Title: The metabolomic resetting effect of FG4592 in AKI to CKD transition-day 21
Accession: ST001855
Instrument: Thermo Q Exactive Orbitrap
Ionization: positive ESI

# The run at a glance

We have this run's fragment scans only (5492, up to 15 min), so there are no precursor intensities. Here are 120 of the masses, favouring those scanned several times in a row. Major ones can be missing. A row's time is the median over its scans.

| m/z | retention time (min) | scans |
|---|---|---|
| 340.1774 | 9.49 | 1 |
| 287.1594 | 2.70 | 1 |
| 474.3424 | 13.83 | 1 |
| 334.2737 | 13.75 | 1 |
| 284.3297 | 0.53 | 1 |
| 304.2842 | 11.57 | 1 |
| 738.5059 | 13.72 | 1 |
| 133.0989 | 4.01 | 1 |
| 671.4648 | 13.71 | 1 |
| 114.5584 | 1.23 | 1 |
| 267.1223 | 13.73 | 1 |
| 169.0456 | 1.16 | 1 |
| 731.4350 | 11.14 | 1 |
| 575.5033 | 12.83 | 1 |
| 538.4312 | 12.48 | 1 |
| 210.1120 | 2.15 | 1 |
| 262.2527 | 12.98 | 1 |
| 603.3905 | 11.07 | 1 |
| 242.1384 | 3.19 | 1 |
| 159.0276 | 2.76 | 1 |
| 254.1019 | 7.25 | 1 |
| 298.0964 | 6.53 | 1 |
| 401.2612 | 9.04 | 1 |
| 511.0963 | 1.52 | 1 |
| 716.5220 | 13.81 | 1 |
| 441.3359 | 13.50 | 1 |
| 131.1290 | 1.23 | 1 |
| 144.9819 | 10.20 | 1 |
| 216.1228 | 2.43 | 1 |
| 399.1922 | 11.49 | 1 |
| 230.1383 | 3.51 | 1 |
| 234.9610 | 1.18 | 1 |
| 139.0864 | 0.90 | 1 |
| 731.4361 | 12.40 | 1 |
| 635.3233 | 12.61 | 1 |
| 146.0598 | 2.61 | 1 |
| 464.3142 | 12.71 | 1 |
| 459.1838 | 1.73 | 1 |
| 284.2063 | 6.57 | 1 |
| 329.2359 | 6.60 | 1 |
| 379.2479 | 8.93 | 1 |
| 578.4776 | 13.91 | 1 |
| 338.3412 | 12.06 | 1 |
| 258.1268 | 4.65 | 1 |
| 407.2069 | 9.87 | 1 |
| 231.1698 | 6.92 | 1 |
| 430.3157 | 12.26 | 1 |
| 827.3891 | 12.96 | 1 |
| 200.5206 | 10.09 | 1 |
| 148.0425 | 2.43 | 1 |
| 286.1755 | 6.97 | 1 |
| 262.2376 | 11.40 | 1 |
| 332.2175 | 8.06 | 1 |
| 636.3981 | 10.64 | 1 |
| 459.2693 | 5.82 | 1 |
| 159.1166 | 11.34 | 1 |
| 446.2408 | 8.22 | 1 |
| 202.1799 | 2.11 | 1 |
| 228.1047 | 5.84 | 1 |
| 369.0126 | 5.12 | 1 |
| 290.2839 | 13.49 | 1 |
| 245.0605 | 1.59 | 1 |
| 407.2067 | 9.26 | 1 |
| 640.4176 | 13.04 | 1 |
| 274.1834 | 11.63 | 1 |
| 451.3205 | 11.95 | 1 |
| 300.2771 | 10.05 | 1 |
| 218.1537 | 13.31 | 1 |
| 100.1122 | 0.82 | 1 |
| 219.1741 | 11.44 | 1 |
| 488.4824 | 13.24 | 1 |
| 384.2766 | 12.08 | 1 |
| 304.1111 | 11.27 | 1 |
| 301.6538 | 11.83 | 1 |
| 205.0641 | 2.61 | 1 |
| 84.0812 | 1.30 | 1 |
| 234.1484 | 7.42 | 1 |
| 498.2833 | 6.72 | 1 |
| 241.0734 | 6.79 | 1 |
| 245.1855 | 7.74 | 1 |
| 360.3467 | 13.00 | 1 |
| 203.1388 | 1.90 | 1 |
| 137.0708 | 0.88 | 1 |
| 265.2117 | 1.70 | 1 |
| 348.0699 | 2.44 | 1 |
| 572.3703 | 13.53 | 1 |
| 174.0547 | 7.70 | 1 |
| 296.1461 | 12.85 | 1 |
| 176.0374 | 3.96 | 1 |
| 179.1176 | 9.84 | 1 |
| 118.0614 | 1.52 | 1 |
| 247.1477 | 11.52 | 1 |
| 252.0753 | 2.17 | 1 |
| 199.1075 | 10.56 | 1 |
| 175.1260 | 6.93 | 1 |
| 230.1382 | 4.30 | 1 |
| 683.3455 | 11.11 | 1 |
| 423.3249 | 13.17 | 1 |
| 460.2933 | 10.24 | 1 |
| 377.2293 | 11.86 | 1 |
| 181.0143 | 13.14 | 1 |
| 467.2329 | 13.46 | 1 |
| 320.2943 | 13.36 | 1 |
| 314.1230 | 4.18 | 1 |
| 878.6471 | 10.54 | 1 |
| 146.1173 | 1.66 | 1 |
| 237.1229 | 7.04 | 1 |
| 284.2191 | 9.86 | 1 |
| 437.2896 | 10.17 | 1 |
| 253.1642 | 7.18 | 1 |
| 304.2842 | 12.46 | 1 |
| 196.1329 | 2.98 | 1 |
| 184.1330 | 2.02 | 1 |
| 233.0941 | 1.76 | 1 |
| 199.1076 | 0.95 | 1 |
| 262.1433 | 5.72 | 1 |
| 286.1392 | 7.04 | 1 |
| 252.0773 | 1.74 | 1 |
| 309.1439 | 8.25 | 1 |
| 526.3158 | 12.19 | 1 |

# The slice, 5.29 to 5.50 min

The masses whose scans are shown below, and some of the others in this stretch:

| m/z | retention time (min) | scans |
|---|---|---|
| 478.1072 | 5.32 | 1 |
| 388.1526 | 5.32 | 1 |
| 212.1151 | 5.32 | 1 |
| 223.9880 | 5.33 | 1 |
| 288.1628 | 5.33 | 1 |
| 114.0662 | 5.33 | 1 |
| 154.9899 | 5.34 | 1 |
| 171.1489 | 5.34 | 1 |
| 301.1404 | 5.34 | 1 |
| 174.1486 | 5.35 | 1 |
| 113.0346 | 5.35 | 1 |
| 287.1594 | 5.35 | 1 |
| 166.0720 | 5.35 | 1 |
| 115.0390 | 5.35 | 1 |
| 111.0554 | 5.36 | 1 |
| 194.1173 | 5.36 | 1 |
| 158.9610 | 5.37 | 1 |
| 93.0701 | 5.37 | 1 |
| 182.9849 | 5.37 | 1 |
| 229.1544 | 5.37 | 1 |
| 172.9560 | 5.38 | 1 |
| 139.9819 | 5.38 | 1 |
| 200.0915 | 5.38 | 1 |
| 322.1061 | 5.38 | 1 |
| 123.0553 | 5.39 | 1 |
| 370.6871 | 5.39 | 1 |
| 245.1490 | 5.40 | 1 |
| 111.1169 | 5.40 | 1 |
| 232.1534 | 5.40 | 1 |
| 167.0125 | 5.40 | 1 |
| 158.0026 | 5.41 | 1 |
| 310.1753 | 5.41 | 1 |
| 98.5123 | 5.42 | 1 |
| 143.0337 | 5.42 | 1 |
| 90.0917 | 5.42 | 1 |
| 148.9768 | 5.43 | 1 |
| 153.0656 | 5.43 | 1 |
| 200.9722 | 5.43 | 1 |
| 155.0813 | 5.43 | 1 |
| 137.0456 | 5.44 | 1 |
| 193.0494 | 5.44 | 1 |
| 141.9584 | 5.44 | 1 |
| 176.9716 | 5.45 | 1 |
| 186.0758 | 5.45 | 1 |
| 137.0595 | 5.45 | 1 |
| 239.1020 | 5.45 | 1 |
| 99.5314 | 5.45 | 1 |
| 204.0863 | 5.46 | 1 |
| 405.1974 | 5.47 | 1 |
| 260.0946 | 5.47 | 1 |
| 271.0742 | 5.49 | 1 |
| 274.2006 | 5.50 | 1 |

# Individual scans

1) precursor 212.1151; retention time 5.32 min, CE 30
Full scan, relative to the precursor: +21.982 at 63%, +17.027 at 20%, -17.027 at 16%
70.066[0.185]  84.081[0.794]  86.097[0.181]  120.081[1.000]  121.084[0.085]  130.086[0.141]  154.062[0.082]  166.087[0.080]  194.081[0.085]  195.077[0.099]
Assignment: Low-mass fragments fit 120.081 C8H10N+, 86.097 C5H12N+, 84.081 C5H10N+, 70.066 C4H8N+. Commonly read as 120.081 (phenylalanine immonium), 86.097 (leucine or isoleucine immonium), 84.081 (lysine or pipecolate immonium), though other structures fit.

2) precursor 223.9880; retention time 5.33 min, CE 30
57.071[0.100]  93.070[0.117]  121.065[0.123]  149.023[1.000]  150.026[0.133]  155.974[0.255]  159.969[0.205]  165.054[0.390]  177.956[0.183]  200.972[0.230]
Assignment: No confident match or formula. The spectrum may be mixed.

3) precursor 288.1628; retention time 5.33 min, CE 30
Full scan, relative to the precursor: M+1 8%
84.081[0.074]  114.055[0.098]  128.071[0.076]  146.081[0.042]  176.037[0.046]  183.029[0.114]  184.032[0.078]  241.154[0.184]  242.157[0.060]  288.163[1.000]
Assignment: Low-mass fragments fit 146.081 C6H12NO3+, 128.071 C6H10NO2+, 114.055 C5H8NO2+, 84.081 C5H10N+. Commonly read as 84.081 (lysine or pipecolate immonium), though other structures fit.

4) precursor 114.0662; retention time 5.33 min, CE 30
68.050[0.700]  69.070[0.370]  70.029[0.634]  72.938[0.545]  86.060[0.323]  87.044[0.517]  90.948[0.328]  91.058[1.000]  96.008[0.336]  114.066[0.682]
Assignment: Best ion formula, uncertain: C4H8N3O+. The call may need more than this one scan. The spectrum may be mixed.

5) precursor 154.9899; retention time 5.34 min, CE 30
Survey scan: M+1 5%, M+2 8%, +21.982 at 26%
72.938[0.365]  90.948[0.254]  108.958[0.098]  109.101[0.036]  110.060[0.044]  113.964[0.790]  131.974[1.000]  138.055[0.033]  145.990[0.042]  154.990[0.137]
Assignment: Likely inorganic or metal-containing ion. Confidence 0.80.

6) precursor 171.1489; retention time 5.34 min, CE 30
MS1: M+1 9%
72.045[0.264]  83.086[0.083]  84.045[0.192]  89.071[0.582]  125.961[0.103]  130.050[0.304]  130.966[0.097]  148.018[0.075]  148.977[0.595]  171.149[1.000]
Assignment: Best ion formula, uncertain: C9H19N2O+.

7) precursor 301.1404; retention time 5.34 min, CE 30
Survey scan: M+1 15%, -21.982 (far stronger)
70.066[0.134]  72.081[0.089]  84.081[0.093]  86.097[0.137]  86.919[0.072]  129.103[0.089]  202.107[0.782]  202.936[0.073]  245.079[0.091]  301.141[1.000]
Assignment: Losses from the precursor: C4H8 to 245.079. Low-mass fragments fit 129.103 C6H13N2O+, 86.097 C5H12N+, 84.081 C5H10N+, 72.081 C4H10N+, 70.066 C4H8N+. Commonly read as 86.097 (leucine or isoleucine immonium), 70.066 (proline immonium), though other structures fit.

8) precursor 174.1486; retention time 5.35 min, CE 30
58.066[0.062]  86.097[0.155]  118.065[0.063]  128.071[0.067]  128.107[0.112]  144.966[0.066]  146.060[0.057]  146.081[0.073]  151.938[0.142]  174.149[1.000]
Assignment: The ion is C9H20NO2+. The spectrum may be mixed.

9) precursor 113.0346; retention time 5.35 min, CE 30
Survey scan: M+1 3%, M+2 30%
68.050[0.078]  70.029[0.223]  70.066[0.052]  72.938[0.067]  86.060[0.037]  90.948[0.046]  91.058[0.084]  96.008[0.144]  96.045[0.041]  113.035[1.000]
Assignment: [M+H]+ of C4H4N2O2; best candidate, uncertain: Uracil, O=c1cc[nH]c(=O)[nH]1.

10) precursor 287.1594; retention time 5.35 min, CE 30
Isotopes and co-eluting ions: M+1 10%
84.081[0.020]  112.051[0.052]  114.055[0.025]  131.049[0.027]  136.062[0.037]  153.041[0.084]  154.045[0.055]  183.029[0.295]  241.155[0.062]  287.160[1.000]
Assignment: Losses from the precursor: CH2O2 to 241.155. Low-mass fragments fit 136.062 C5H6N5+, 114.055 C5H8NO2+, 112.051 C4H6N3O+, 84.081 C5H10N+.

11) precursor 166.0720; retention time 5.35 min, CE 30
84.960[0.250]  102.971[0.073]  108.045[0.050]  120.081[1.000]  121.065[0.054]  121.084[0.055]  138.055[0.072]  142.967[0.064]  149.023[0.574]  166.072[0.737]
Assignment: Best ion formula, uncertain: C6H8N5O+. The call may need more than this one scan. Some main peaks are unassigned, so the spectrum may be mixed. The spectrum may be mixed.

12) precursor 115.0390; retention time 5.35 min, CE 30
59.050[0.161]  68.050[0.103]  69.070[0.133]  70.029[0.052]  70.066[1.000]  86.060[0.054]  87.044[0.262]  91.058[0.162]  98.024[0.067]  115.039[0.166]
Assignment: Low-mass fragments fit 87.044 C4H7O2+, 70.029 C3H4NO+, 59.050 C3H7O+. The spectrum may be mixed.

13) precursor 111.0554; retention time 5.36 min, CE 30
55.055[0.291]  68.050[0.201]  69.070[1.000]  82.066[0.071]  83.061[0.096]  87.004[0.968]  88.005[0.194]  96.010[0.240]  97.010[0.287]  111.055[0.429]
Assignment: Best ion formula, uncertain: C5H7N2O+. The call may need more than this one scan. Some main peaks are unassigned, so the spectrum may be mixed. The spectrum may be mixed.

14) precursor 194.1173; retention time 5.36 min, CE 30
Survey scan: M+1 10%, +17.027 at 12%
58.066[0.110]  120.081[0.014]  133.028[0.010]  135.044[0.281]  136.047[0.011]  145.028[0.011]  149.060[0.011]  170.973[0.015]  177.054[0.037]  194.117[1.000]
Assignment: [M]+ of C11H16NO2; a weak lead is (4-carboxyphenyl)methyl-trimethylazanium, C[N+](C)(C)Cc1ccc(C(=O)O)cc1 or something close to it. Confidence 0.51.
Possible structures for C11H16NO2 [M]+ (probability):
(4-carboxyphenyl)methyl-trimethylazanium, C[N+](C)(C)Cc1ccc(C(=O)O)cc1, p=0.42
(3-carboxyphenyl)methyl-trimethylazanium, C[N+](C)(C)Cc1cccc(C(=O)O)c1, p=0.06
something else, p=0.52
Fragment ions:
194.117 C11H16NO2+ (precursor)
135.044 C8H7O2+ (C3H9N lost)
120.081 C8H10N+ (C3H6O2 lost)
58.066 C3H8N+

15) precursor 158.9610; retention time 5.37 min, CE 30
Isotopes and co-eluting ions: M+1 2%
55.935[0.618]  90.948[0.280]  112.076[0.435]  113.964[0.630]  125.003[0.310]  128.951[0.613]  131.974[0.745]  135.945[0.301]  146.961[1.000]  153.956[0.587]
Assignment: Likely inorganic or metal-containing ion. Confidence 0.80.

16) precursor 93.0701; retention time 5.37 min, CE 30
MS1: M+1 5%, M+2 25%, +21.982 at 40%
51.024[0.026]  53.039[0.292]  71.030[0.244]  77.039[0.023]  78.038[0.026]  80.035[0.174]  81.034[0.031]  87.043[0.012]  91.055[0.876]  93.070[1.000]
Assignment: Best ion formula, uncertain: C7H9+. Possibly formed in the source.

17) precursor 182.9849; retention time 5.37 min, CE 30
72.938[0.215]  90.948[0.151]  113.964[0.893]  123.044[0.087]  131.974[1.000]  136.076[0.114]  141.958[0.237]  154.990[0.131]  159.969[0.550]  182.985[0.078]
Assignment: Likely inorganic or metal-containing ion. Confidence 0.80.

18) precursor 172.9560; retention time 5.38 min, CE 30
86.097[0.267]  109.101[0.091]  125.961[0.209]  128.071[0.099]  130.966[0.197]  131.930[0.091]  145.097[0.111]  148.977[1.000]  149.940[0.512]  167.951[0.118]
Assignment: Likely inorganic or metal-containing ion. Confidence 0.80.

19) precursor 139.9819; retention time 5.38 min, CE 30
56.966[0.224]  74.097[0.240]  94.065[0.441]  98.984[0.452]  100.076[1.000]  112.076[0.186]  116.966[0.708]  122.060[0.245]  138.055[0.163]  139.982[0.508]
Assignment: No annotation. The spectrum may be mixed.

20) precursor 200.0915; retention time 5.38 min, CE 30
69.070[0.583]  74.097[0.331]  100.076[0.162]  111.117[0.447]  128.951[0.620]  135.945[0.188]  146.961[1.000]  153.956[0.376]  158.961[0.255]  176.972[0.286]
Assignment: Best ion formula, uncertain: C9H14NO4+. Some main peaks are unassigned, so the spectrum may be mixed. The spectrum may be mixed.

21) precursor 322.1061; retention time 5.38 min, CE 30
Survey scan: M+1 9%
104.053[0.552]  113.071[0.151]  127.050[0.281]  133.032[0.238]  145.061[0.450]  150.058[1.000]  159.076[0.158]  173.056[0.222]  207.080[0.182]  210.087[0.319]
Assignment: [M+H]+ of C11H19N3O6S; a weak lead is Asp-Gly-Met, CSCCC(NC(=O)CNC(=O)C(N)CC(=O)O)C(=O)O or something close to it. Confidence 0.51.
Possible structures for C11H19N3O6S [M+H]+ (probability):
Asp-Gly-Met, CSCCC(NC(=O)CNC(=O)C(N)CC(=O)O)C(=O)O, p=0.11
something else, p=0.89
Fragment ions:
210.087 C9H12N3O3+
207.080 C7H15N2O3S+
173.056 C6H9N2O4+
159.076 C6H11N2O3+
150.058 C5H12NO2S+
145.061 C5H9N2O3+
133.032 C5H9O2S+
127.050 C5H7N2O2+
113.071 C5H9N2O+
104.053 C4H10NS+

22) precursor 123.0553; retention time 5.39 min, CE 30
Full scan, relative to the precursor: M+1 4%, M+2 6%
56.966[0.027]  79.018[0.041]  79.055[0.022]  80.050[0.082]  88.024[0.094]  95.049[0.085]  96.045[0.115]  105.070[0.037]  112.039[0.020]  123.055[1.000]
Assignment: [M+H]+ of C6H6N2O; a weak lead is Nicotinamide, NC(=O)c1cccnc1 or something close to it.

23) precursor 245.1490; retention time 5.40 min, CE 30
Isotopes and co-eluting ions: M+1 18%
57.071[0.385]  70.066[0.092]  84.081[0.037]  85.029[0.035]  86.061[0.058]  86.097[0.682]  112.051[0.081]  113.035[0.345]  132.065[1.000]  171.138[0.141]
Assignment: Ion C11H21N2O4+, likely [M+H]+ of C11H20N2O4; structure open. Confidence 0.97. Likely class: Carboxylic acids and derivatives.
Possible structures for C11H20N2O4 [M+H]+ (probability):
CC(C)CC(N)C(=O)N1CC(O)CC1C(=O)O, p=0.14
isoleucyl-hydroxyproline, CCC(C)C(N)C(=O)N1CC(O)CC1C(=O)O, p=0.10
something else, p=0.76
Fragment ions:
171.138 C10H19O2+ (CH2N2O2 lost)
132.065 C5H10NO3+
113.035 C4H5N2O2+
86.097 C5H12N+
86.061 C4H8NO+
70.066 C4H8N+
57.071 C4H9+

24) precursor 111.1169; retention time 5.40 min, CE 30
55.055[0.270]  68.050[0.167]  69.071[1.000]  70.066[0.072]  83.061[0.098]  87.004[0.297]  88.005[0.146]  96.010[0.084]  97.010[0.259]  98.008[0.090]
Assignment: Best ion formula, uncertain: C8H15+. Confidence 0.83. The spectrum may be mixed.
Fragment ions:
69.071 C5H9+ (C3H6 lost)
55.055 C4H7+ (C4H8 lost)

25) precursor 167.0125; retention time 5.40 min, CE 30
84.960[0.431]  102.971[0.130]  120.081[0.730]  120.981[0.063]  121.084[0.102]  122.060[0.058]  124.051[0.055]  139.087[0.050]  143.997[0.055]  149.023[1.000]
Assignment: No confident match or formula. The spectrum may be mixed.

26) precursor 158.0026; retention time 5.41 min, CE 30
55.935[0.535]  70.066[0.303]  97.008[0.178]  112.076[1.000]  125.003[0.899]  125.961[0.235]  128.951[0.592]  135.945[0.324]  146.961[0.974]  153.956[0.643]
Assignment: Likely iron adduct ion: FeC5H10O2+. Confidence 0.97. The spectrum may be mixed.

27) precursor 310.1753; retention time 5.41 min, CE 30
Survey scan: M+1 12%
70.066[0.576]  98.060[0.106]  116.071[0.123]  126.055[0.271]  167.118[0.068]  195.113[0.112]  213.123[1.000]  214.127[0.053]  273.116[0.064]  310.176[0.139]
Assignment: [M+H]+ of C15H23N3O4; probably Pro-Pro-Pro, O=C(O)C1CCCN1C(=O)C1CCCN1C(=O)C1CCCN1 or a near isomer. Confidence 0.78. Likely class: Polypeptides.
Fragment ions:
310.176 C15H24N3O4+ (precursor)
213.123 C10H17N2O3+ (C5H7NO lost)
195.113 C10H15N2O2+
167.118 C9H15N2O+
126.055 C6H8NO2+
116.071 C5H10NO2+
98.060 C5H8NO+
70.066 C4H8N+

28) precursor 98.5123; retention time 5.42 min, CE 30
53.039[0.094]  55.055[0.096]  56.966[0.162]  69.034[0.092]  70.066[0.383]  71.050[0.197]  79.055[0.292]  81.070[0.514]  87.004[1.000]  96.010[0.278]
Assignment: Not annotated.

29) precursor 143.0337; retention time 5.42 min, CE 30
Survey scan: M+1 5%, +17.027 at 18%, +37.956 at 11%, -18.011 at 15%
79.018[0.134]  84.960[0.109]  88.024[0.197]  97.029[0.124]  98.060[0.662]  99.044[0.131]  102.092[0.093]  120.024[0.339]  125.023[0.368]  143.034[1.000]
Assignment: Losses from the precursor: H2O to 125.023, CO2 to 99.044, CH2O2 to 97.029, CH2O2 + H2O to 79.018. Low-mass fragments fit 125.023 C6H5O3+, 99.044 C5H7O2+, 97.029 C5H5O2+, 79.018 C5H3O+.

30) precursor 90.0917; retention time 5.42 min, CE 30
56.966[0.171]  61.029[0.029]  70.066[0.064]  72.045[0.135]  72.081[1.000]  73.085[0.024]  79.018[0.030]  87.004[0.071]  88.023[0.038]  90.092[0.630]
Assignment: [M+H]+ of C4H11NO; best candidate, uncertain: Dimethylethanolamine, CN(C)CCO. Confidence 0.57. Likely class: Organonitrogen compounds. The spectrum may be mixed.
Possible structures for C4H11NO [M+H]+ (probability):
Dimethylethanolamine, CN(C)CCO, p=0.57
something else, p=0.43
Fragment ions:
90.092 C4H12NO+ (precursor)
72.081 C4H10N+ (H2O lost)

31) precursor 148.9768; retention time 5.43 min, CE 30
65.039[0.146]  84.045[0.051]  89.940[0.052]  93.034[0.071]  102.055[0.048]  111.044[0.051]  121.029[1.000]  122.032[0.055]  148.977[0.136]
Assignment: No confident match or formula. The spectrum may be mixed.

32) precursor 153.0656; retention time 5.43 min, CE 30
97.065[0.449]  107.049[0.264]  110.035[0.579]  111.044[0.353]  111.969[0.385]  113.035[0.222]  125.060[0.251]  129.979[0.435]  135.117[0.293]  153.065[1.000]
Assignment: Ion C7H9N2O2+, likely [M+H]+ of C7H8N2O2; structure open. The spectrum may be mixed.

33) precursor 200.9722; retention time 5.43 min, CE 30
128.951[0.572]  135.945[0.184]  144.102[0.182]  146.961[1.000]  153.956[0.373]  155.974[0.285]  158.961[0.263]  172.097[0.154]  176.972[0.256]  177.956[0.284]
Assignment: Likely inorganic or metal-containing ion. Confidence 0.80. The spectrum may be mixed.

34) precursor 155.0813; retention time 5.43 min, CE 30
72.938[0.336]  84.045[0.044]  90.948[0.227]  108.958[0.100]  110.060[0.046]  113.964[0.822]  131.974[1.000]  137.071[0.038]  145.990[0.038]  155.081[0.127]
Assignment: Best ion formula, uncertain: C7H11N2O2+. This ion alone may not settle the call. Some main peaks are unassigned, so the spectrum may be mixed. The spectrum may be mixed.

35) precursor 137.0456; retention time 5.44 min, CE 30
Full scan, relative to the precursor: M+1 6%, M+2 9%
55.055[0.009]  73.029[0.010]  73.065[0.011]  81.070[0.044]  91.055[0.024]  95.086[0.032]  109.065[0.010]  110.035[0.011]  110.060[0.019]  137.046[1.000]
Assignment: The ion is C5H5N4O+.

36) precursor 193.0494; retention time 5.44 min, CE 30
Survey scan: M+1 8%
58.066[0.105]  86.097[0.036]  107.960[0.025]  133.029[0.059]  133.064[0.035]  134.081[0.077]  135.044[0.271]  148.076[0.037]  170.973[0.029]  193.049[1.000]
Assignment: Losses from the precursor: C2H4O2 to 133.029. Low-mass fragments fit 58.066 C3H8N+.

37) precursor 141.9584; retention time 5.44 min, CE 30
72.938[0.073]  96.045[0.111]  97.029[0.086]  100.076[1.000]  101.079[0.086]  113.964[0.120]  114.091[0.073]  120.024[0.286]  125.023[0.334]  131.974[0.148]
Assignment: Unassigned. The spectrum may be mixed.

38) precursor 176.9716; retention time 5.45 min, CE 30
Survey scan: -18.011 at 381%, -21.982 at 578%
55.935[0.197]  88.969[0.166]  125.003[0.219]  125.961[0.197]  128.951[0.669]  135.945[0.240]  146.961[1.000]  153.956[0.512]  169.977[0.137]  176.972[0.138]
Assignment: Likely inorganic or metal-containing ion. Confidence 0.80.

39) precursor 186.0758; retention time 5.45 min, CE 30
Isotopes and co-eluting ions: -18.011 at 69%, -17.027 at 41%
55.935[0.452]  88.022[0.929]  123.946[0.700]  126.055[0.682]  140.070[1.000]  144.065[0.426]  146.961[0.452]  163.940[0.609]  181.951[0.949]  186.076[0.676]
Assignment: Best ion formula, uncertain: C8H12NO4+.

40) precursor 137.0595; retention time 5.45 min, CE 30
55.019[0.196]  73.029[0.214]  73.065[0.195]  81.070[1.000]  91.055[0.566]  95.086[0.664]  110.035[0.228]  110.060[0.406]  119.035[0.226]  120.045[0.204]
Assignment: Ion C8H9O2+, likely [M+H]+ of C8H8O2; structure open. Confidence 0.80. The spectrum may be mixed.
Possible structures for C8H8O2 [M+H]+ (probability):
Phenylacetic acid, O=C(O)Cc1ccccc1, p=0.36
something else, p=0.64
Fragment ions:
91.055 C7H7+ (CH2O2 lost)
81.070 C6H9+ (C2O2 lost)
73.029 C3H5O2+ (C5H4 lost)
55.019 C3H3O+ (C5H6O lost)

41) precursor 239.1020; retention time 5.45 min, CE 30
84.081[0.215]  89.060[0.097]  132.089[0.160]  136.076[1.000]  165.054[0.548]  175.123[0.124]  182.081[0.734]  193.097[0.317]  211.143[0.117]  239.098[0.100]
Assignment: [M+H]+ of C11H14N2O4. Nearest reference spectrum Gly-Tyr, NCC(O)=NC(Cc1ccc(O)cc1)C(=O)O; the fit is partial, so an isomer is as likely. (Organic acids and derivatives / Carboxylic acids and derivatives).
Fragment ions:
193.097 C10H13N2O2+ (CH2O2 lost)
182.081 C9H12NO3+ (C2H3NO lost)
165.054 C9H9O3+ (C2H6N2O lost)
136.076 C8H10NO+

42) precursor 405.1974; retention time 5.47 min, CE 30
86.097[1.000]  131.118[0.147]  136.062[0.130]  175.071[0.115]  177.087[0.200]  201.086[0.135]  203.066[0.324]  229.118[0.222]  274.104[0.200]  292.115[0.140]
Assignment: Ion C16H29N4O8+, likely [M+H]+ of C16H28N4O8; structure open. Confidence 1.00. Likely class: Polypeptides.
Possible structures for C16H28N4O8 [M+H]+ (probability):
CC(C)CC(N)C(=O)NC(CC(=O)O)C(=O)NC(CO)C(=O)NC(C)C(=O)O (in silico), p=0.09
CCC(C)C(N)C(=O)NC(CC(=O)O)C(=O)NC(CO)C(=O)NC(C)C(=O)O (in silico), p=0.04
something else, p=0.87
Fragment ions:
292.115 C10H18N3O7+
274.104 C10H16N3O6+
229.118 C10H17N2O4+
203.066 C7H11N2O5+
177.087 C6H13N2O4+
175.071 C6H11N2O4+
131.118 C6H15N2O+
86.097 C5H12N+

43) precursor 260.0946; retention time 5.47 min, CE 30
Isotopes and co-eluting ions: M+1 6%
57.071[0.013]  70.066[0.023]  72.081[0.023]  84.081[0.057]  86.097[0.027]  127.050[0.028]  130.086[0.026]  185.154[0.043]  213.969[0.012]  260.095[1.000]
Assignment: Low-mass fragments fit 130.086 C6H12NO2+, 86.097 C5H12N+, 84.081 C5H10N+, 72.081 C4H10N+, 70.066 C4H8N+, 57.071 C4H9+. Commonly read as 86.097 (leucine or isoleucine immonium), 84.081 (lysine or pipecolate immonium), 70.066 (proline immonium), though other structures fit.

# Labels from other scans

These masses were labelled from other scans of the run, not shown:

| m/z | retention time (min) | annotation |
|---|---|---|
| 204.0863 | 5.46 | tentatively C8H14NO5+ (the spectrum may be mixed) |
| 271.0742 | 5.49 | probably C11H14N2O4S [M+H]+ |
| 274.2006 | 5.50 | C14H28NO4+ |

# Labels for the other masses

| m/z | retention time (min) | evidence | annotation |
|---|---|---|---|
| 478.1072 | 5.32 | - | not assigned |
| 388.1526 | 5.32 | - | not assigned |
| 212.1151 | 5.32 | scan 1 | not assigned |
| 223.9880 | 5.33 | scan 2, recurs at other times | not assigned (perhaps background, or a peak's tail) |
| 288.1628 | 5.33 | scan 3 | not assigned |
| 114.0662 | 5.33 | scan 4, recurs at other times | tentatively C4H8N3O+ (the spectrum may be mixed) (perhaps background, or a peak's tail) |
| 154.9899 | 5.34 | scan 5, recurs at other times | probably an inorganic or metal-containing ion (perhaps background, or a peak's tail) |
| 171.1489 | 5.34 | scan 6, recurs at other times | tentatively C9H19N2O+ (perhaps background, or a peak's tail) |
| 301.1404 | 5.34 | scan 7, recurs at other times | not assigned (perhaps background, or a peak's tail) |
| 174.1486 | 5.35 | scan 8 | probably C9H20NO2+ (the spectrum may be mixed) |
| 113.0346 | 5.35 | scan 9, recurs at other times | tentatively Uracil, C4H4N2O2 [M+H]+ (perhaps background, or a peak's tail) |
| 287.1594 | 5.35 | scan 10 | not assigned |
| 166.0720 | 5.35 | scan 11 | tentatively C6H8N5O+ (the spectrum may be mixed) |
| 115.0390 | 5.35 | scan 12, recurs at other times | not assigned (perhaps background, or a peak's tail) |
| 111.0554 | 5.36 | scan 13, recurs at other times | tentatively C5H7N2O+ (the spectrum may be mixed) (perhaps background, or a peak's tail) |
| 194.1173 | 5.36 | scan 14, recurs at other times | tentatively (4-carboxyphenyl)methyl-trimethylazanium or an isomer, C11H16NO2 [M]+, usually a lab contaminant (perhaps background, or a peak's tail) |
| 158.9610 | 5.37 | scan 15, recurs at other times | probably an inorganic or metal-containing ion (perhaps background, or a peak's tail) |
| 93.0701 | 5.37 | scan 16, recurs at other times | tentatively C7H9+ (perhaps background, or a peak's tail) |
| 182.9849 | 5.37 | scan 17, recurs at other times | probably an inorganic or metal-containing ion (perhaps background, or a peak's tail) |
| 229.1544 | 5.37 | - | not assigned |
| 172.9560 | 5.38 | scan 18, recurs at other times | probably an inorganic or metal-containing ion (perhaps background, or a peak's tail) |
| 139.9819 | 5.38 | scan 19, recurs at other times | not assigned (perhaps background, or a peak's tail) |
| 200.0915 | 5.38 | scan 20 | tentatively C9H14NO4+ (the spectrum may be mixed) |
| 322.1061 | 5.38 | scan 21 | tentatively Asp-Gly-Met or an isomer, C11H19N3O6S [M+H]+ |
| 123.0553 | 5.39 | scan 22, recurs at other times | tentatively Nicotinamide or an isomer, C6H6N2O [M+H]+ (perhaps background, or a peak's tail) |
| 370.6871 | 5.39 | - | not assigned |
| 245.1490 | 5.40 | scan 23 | probably C11H20N2O4 [M+H]+ |
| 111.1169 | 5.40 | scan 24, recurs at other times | tentatively C8H15+ (the spectrum may be mixed) (perhaps background, or a peak's tail) |
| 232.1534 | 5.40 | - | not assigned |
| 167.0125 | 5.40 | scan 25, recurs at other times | not assigned (perhaps background, or a peak's tail) |
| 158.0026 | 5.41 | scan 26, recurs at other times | probably an iron adduct ion (perhaps background, or a peak's tail) |
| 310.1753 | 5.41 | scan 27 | likely Pro-Pro-Pro or an isomer, C15H23N3O4 [M+H]+ |
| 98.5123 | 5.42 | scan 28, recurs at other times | not assigned (perhaps background, or a peak's tail) |
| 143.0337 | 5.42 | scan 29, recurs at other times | not assigned (perhaps background, or a peak's tail) |
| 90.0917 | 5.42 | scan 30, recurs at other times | tentatively Dimethylethanolamine, C4H11NO [M+H]+ (the spectrum may be mixed) (perhaps background, or a peak's tail) |
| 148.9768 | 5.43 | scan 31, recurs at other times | not assigned (perhaps background, or a peak's tail) |
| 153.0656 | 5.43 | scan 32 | probably C7H8N2O2 [M+H]+ (the spectrum may be mixed) |
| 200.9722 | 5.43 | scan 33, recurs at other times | probably an inorganic or metal-containing ion (perhaps background, or a peak's tail) |
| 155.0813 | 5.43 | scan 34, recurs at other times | tentatively C7H11N2O2+ (the spectrum may be mixed) (perhaps background, or a peak's tail) |
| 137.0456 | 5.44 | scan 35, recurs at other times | probably C5H5N4O+ (perhaps background, or a peak's tail) |
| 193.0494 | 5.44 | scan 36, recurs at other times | not assigned (perhaps background, or a peak's tail) |
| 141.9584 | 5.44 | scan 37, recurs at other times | not assigned (perhaps background, or a peak's tail) |
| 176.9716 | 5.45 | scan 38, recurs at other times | probably an inorganic or metal-containing ion (perhaps background, or a peak's tail) |
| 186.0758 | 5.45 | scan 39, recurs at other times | tentatively C8H12NO4+ (perhaps background, or a peak's tail) |
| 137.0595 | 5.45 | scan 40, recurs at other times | probably C8H8O2 [M+H]+ (the spectrum may be mixed) (perhaps background, or a peak's tail) |
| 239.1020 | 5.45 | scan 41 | tentatively Gly-Tyr or an isomer, C11H14N2O4 [M+H]+ |
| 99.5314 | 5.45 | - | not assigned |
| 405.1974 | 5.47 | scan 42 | probably C16H28N4O8 [M+H]+ |
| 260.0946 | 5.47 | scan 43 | not assigned |